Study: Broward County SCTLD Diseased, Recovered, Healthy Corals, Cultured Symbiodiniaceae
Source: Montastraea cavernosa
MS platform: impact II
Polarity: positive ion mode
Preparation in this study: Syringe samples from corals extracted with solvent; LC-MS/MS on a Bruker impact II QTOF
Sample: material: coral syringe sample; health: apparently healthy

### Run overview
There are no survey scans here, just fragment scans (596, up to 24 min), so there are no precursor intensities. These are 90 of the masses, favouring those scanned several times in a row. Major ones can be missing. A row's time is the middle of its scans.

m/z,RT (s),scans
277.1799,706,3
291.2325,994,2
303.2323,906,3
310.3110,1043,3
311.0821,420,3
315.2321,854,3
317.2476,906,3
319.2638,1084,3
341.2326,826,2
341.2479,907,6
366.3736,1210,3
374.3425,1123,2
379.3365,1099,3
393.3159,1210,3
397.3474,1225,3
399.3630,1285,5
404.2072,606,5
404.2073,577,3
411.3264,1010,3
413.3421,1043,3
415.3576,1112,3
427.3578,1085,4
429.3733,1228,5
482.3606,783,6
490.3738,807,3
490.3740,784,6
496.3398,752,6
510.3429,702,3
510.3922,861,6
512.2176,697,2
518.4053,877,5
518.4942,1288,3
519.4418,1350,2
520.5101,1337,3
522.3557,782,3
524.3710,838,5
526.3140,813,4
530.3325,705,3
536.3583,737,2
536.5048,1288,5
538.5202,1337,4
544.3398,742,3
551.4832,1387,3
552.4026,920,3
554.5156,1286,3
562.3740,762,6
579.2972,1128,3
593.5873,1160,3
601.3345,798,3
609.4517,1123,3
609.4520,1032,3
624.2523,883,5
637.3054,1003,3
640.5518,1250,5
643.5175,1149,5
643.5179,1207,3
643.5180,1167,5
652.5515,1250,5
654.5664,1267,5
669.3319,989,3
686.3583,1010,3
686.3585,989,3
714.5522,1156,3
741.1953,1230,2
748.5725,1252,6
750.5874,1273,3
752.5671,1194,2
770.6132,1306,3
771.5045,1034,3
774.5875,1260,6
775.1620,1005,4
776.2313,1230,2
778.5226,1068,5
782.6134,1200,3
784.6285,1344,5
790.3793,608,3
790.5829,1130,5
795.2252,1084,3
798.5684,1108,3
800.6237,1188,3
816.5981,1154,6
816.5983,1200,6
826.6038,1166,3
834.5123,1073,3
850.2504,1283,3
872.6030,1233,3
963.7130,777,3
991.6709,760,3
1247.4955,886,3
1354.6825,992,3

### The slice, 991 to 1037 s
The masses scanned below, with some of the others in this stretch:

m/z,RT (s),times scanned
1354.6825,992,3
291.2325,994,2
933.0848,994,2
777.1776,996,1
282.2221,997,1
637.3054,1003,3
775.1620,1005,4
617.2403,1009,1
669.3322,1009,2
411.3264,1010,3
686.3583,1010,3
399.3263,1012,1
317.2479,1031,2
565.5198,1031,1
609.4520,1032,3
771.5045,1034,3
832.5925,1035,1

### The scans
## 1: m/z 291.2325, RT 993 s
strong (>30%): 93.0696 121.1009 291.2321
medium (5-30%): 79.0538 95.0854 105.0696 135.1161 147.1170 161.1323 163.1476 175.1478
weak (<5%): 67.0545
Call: The ion is C19H31O2+. Estimated probability 1.00.
Peak assignments: 67.0545 C5H7+; 79.0538 C6H7+; 93.0696 C7H9+; 95.0854 C7H11+; 105.0696 C8H9+; 121.1009 C9H13+; 135.1161 C10H15+; 147.1170 C11H15+; 161.1323 C12H17+; 163.1476 C12H19+; 175.1478 C13H19+; 291.2321 C19H31O2+ precursor

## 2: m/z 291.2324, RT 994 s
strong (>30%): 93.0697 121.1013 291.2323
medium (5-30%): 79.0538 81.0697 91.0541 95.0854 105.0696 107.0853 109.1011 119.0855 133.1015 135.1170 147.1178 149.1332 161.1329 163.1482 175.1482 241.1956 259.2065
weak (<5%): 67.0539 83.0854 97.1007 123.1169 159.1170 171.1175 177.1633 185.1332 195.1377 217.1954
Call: The ion is C19H31O2+. Estimated probability 1.00. Class: Fatty Acyls.
Peak assignments: 67.0539 C5H7+; 79.0538 C6H7+; 81.0697 C6H9+; 83.0854 C6H11+; 91.0541 C7H7+; 93.0697 C7H9+; 95.0854 C7H11+; 97.1007 C7H13+; 105.0696 C8H9+; 107.0853 C8H11+; 109.1011 C8H13+; 119.0855 C9H11+; 121.1013 C9H13+; 123.1169 C9H15+; 133.1015 C10H13+; 135.1170 C10H15+; 149.1332 C11H17+; 159.1170 C12H15+; 161.1329 C12H17+; 163.1482 C12H19+; 175.1482 C13H19+; 177.1633 C13H21+; 195.1377 C12H19O2+ (loss of C7H12); 217.1954 C16H25+ (loss of C3H6O2); 241.1956 C18H25+; 291.2323 C19H31O2+ precursor

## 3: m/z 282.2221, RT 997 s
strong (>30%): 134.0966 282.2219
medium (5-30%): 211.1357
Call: Likely formula C20H27N ([M+H]+, ion C20H28N+). Estimated probability 0.90. Class: Benzene and substituted derivatives.
Peak assignments: 134.0966 C9H12N+; 211.1357 C15H17N+•; 282.2219 C20H28N+ precursor

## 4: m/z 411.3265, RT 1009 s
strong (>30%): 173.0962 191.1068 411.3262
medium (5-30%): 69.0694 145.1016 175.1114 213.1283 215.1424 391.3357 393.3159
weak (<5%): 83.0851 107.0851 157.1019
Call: The ion is C28H43O2+. Estimated probability 1.00. Class: Steroids and steroid derivatives.
Peak assignments: 69.0694 C5H9+; 145.1016 C11H13+; 173.0962 C12H13O+; 175.1114 C12H15O+; 191.1068 C12H15O2+; 215.1424 C15H19O+; 393.3159 C28H41O+ (loss of H2O); 411.3262 C28H43O2+ precursor

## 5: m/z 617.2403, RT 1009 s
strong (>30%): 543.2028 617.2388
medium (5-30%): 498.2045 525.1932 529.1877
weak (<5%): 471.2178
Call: Best ion formula, uncertain: C36H33N4O6+. Estimated probability 0.68.
Peak assignments: 498.2045 C34H28NO3+; 543.2028 C33H27N4O4+ (loss of C3H6O2); 617.2388 C36H33N4O6+ precursor
Candidates for C36H32N4O6 [M+H]+, with the chance of each: C=CC1=C(C)C2=NC1=CC1=NC(=CC3=NC4=C(C5=NC(=C2)C(C)=C5C=CC(=O)OC)C(O)(C(=O)OC)C(=O)C4=C3C)C(CC)=C1C (in silico): 7%; C=CC1=C(C)c2cc3[nH]c(cc4nc(c5c6[nH]c(cc1n2)c(CC)c6C(=O)C5(O)C(=O)OC)C(C=CC(=O)O)=C4C)c(C)c3C=C (in silico): 3%; none of these: 90%

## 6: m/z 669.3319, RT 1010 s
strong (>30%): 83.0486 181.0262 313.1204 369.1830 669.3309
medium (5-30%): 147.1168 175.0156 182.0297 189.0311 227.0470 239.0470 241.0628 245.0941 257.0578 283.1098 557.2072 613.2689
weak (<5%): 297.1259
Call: Likely formula C34H54O9P2 ([M+H]+, ion C34H55O9P2+). Estimated probability 0.83.
Peak assignments: 83.0486 C5H7O+; 147.1168 C11H15+; 175.0156 C6H8O4P+; 181.0262 C5H10O5P+; 189.0311 C7H10O4P+; 227.0470 C10H12O4P+; 239.0470 C11H12O4P+; 241.0628 C11H14O4P+; 245.0941 C11H18O4P+; 257.0578 C11H14O5P+; 283.1098 C14H20O4P+; 369.1830 C19H30O5P+; 557.2072 C26H39O9P2+; 613.2689 C30H47O9P2+ (loss of C4H8); 669.3309 C34H55O9P2+ precursor
Candidates for C34H54O9P2 [M+H]+, with the chance of each: COP(=O)(OCC1(CO)COP(=O)(Oc2ccc(C(C)(C)C)cc2C(C)(C)C)OC1)Oc1ccc(C(C)(C)C)cc1C(C)(C)C (in silico): 19%; none of these: 81%

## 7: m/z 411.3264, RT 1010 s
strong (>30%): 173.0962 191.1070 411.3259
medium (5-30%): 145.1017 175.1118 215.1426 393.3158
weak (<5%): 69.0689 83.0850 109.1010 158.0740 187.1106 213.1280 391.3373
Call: The ion is C28H43O2+. Estimated probability 1.00. Class: Steroids and steroid derivatives.
Peak assignments: 69.0689 C5H9+; 145.1017 C11H13+; 173.0962 C12H13O+; 175.1118 C12H15O+; 191.1070 C12H15O2+; 213.1280 C15H17O+; 215.1426 C15H19O+; 393.3158 C28H41O+ (loss of H2O); 411.3259 C28H43O2+ precursor

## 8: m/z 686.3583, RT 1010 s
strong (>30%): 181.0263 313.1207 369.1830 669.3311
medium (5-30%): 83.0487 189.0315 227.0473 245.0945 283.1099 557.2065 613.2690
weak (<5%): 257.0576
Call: Appears at about the same time as scan 6, and the two masses fit one molecule, C34H54O9P2, as [M+H]+ there and [M+NH4]+ here. The ion is then C34H58NO9P2+.
Peak assignments: 83.0487 C5H7O+; 181.0263 C5H10O5P+; 189.0315 C7H10O4P+; 227.0473 C10H12O4P+; 283.1099 C14H20O4P+; 557.2065 C26H39O9P2+; 613.2690 C30H47O9P2+ (loss of C4H11N); 669.3311 C34H55O9P2+ (loss of NH3)

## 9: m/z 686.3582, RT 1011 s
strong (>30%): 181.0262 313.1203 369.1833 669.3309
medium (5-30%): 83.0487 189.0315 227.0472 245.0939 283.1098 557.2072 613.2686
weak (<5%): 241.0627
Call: Comes out with scan 6, and together they fit one molecule, C34H54O9P2, as [M+H]+ there and [M+NH4]+ here. That would make the ion C34H58NO9P2+.
Peak assignments: 83.0487 C5H7O+; 181.0262 C5H10O5P+; 189.0315 C7H10O4P+; 227.0472 C10H12O4P+; 245.0939 C11H18O4P+; 283.1098 C14H20O4P+; 557.2072 C26H39O9P2+; 613.2686 C30H47O9P2+ (loss of C4H11N); 669.3309 C34H55O9P2+ (loss of NH3)

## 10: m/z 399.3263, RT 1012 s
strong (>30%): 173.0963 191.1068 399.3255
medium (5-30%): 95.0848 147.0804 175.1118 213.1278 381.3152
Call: Likely formula C27H42O2 ([M+H]+, ion C27H43O2+). Estimated probability 0.90. Class: Steroids and steroid derivatives.
Peak assignments: 95.0848 C7H11+; 147.0804 C10H11O+; 173.0963 C12H13O+; 175.1118 C12H15O+; 191.1068 C12H15O2+; 213.1278 C15H17O+; 381.3152 C27H41O+ (loss of H2O); 399.3255 C27H43O2+ precursor
Candidates for C27H42O2 [M+H]+, with the chance of each: CC(C)CCCC(C)C1CCC2C3=C(CCC21C)C1(C)CCC(O)CC1=CC3=O: 44%; CC1=C(C=CC2=CCCC3(C)C2CCC3C(C)CCCC(C)C)CC(O)CC1=O: 6%; none of these: 50%

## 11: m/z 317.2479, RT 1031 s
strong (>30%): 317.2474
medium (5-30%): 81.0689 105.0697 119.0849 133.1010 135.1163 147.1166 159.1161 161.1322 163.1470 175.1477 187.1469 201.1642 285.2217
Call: The ion is C21H33O2+. Estimated probability 1.00.
Peak assignments: 81.0689 C6H9+; 105.0697 C8H9+; 119.0849 C9H11+; 133.1010 C10H13+; 135.1163 C10H15+; 147.1166 C11H15+; 159.1161 C12H15+; 161.1322 C12H17+; 163.1470 C12H19+; 175.1477 C13H19+; 187.1469 C14H19+; 201.1642 C15H21+; 285.2217 C20H29O+ (loss of CH4O); 317.2474 C21H33O2+ precursor

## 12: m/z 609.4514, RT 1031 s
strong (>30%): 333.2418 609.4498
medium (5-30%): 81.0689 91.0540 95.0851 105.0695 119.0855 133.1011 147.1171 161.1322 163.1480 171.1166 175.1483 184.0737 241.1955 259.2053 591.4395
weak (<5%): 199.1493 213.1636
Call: Best ion formula, uncertain: C39H61O5+. Estimated probability 0.78. Class: Glycerolipids.
Peak assignments: 81.0689 C6H9+; 91.0540 C7H7+; 95.0851 C7H11+; 105.0695 C8H9+; 119.0855 C9H11+; 133.1011 C10H13+; 147.1171 C11H15+; 161.1322 C12H17+; 163.1480 C12H19+; 171.1166 C13H15+; 175.1483 C13H19+; 213.1636 C16H21+; 241.1955 C18H25+; 259.2053 C18H27O+; 333.2418 C21H33O3+; 591.4395 C39H59O4+ (loss of H2O); 609.4498 C39H61O5+ precursor

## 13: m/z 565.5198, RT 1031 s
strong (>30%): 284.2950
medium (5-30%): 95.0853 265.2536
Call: The ion is C36H69O4+. This scan alone may not settle the call. Some main peaks are unassigned, so the spectrum may be mixed.

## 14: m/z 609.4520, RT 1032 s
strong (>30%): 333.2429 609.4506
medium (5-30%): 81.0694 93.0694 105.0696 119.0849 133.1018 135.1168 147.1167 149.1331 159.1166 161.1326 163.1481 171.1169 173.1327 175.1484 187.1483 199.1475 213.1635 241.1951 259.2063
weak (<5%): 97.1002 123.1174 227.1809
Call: Best ion formula, uncertain: C39H61O5+.
Peak assignments: 81.0694 C6H9+; 93.0694 C7H9+; 97.1002 C7H13+; 105.0696 C8H9+; 119.0849 C9H11+; 123.1174 C9H15+; 133.1018 C10H13+; 135.1168 C10H15+; 147.1167 C11H15+; 149.1331 C11H17+; 159.1166 C12H15+; 161.1326 C12H17+; 163.1481 C12H19+; 171.1169 C13H15+; 173.1327 C13H17+; 175.1484 C13H19+; 187.1483 C14H19+; 199.1475 C15H19+; 213.1635 C16H21+; 241.1951 C18H25+; 259.2063 C18H27O+; 333.2429 C21H33O3+; 609.4506 C39H61O5+ precursor

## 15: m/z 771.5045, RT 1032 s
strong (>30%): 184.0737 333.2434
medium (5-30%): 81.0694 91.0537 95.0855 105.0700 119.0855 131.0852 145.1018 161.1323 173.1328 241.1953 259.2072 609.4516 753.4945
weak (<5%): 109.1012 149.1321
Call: Losses from the precursor: C6H10O5 to 609.4516. Small ions: 173.1328 C13H17+, 161.1323 C12H17+, 131.0852 C10H11+, 119.0855 C9H11+, 105.0700 C8H9+, 95.0855 C7H11+, 91.0537 C7H7+, 81.0694 C6H9+.

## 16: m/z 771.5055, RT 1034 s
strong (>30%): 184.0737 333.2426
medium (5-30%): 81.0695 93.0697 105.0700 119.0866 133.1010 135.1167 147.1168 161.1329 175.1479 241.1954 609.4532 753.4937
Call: Losses from the precursor: C6H10O5 to 609.4532. Small ions: 161.1329 C12H17+, 147.1168 C11H15+, 135.1167 C10H15+, 133.1010 C10H13+, 105.0700 C8H9+, 93.0697 C7H9+, 81.0695 C6H9+.

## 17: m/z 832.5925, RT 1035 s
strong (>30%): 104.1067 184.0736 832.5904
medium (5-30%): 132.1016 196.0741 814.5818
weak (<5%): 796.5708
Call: Losses from the precursor: H2O to 814.5818. Small ions: 132.1016 C6H14NO2+, 104.1067 C5H14NO+. Possible markers: 104.1067 (choline).

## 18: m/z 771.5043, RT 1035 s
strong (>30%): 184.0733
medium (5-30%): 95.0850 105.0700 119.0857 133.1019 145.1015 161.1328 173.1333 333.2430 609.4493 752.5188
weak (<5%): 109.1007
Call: Losses from the precursor: C6H10O5 to 609.4493. Small ions: 161.1328 C12H17+, 145.1015 C11H13+, 119.0857 C9H11+, 105.0700 C8H9+, 95.0850 C7H11+.

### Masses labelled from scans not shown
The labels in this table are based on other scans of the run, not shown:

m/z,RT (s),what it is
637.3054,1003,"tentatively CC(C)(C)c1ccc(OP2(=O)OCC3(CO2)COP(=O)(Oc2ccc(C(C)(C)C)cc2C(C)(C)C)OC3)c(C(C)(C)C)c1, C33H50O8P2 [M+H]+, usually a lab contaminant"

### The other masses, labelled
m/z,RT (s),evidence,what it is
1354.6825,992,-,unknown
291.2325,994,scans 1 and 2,C19H31O2+
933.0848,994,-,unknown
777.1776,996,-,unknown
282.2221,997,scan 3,probably C20H27N [M+H]+
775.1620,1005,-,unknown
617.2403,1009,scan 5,tentatively C36H33N4O6+
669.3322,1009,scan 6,probably C34H54O9P2 [M+H]+
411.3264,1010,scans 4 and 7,C28H43O2+
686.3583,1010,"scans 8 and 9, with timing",probably [M+NH4]+ of the molecule that gives 669.3322 (C34H54O9P2)
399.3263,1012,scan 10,probably C27H42O2 [M+H]+
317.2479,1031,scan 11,C21H33O2+
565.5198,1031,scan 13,probably C36H69O4+ (the spectrum may be mixed)
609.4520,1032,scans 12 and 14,tentatively C39H61O5+
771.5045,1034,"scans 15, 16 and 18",unknown
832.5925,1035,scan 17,unknown

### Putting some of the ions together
- At 1009 s, 2 masses probably come from one molecule, C34H54O9P2: 669.3322 [M+H]+ and 686.3583 [M+NH4]+.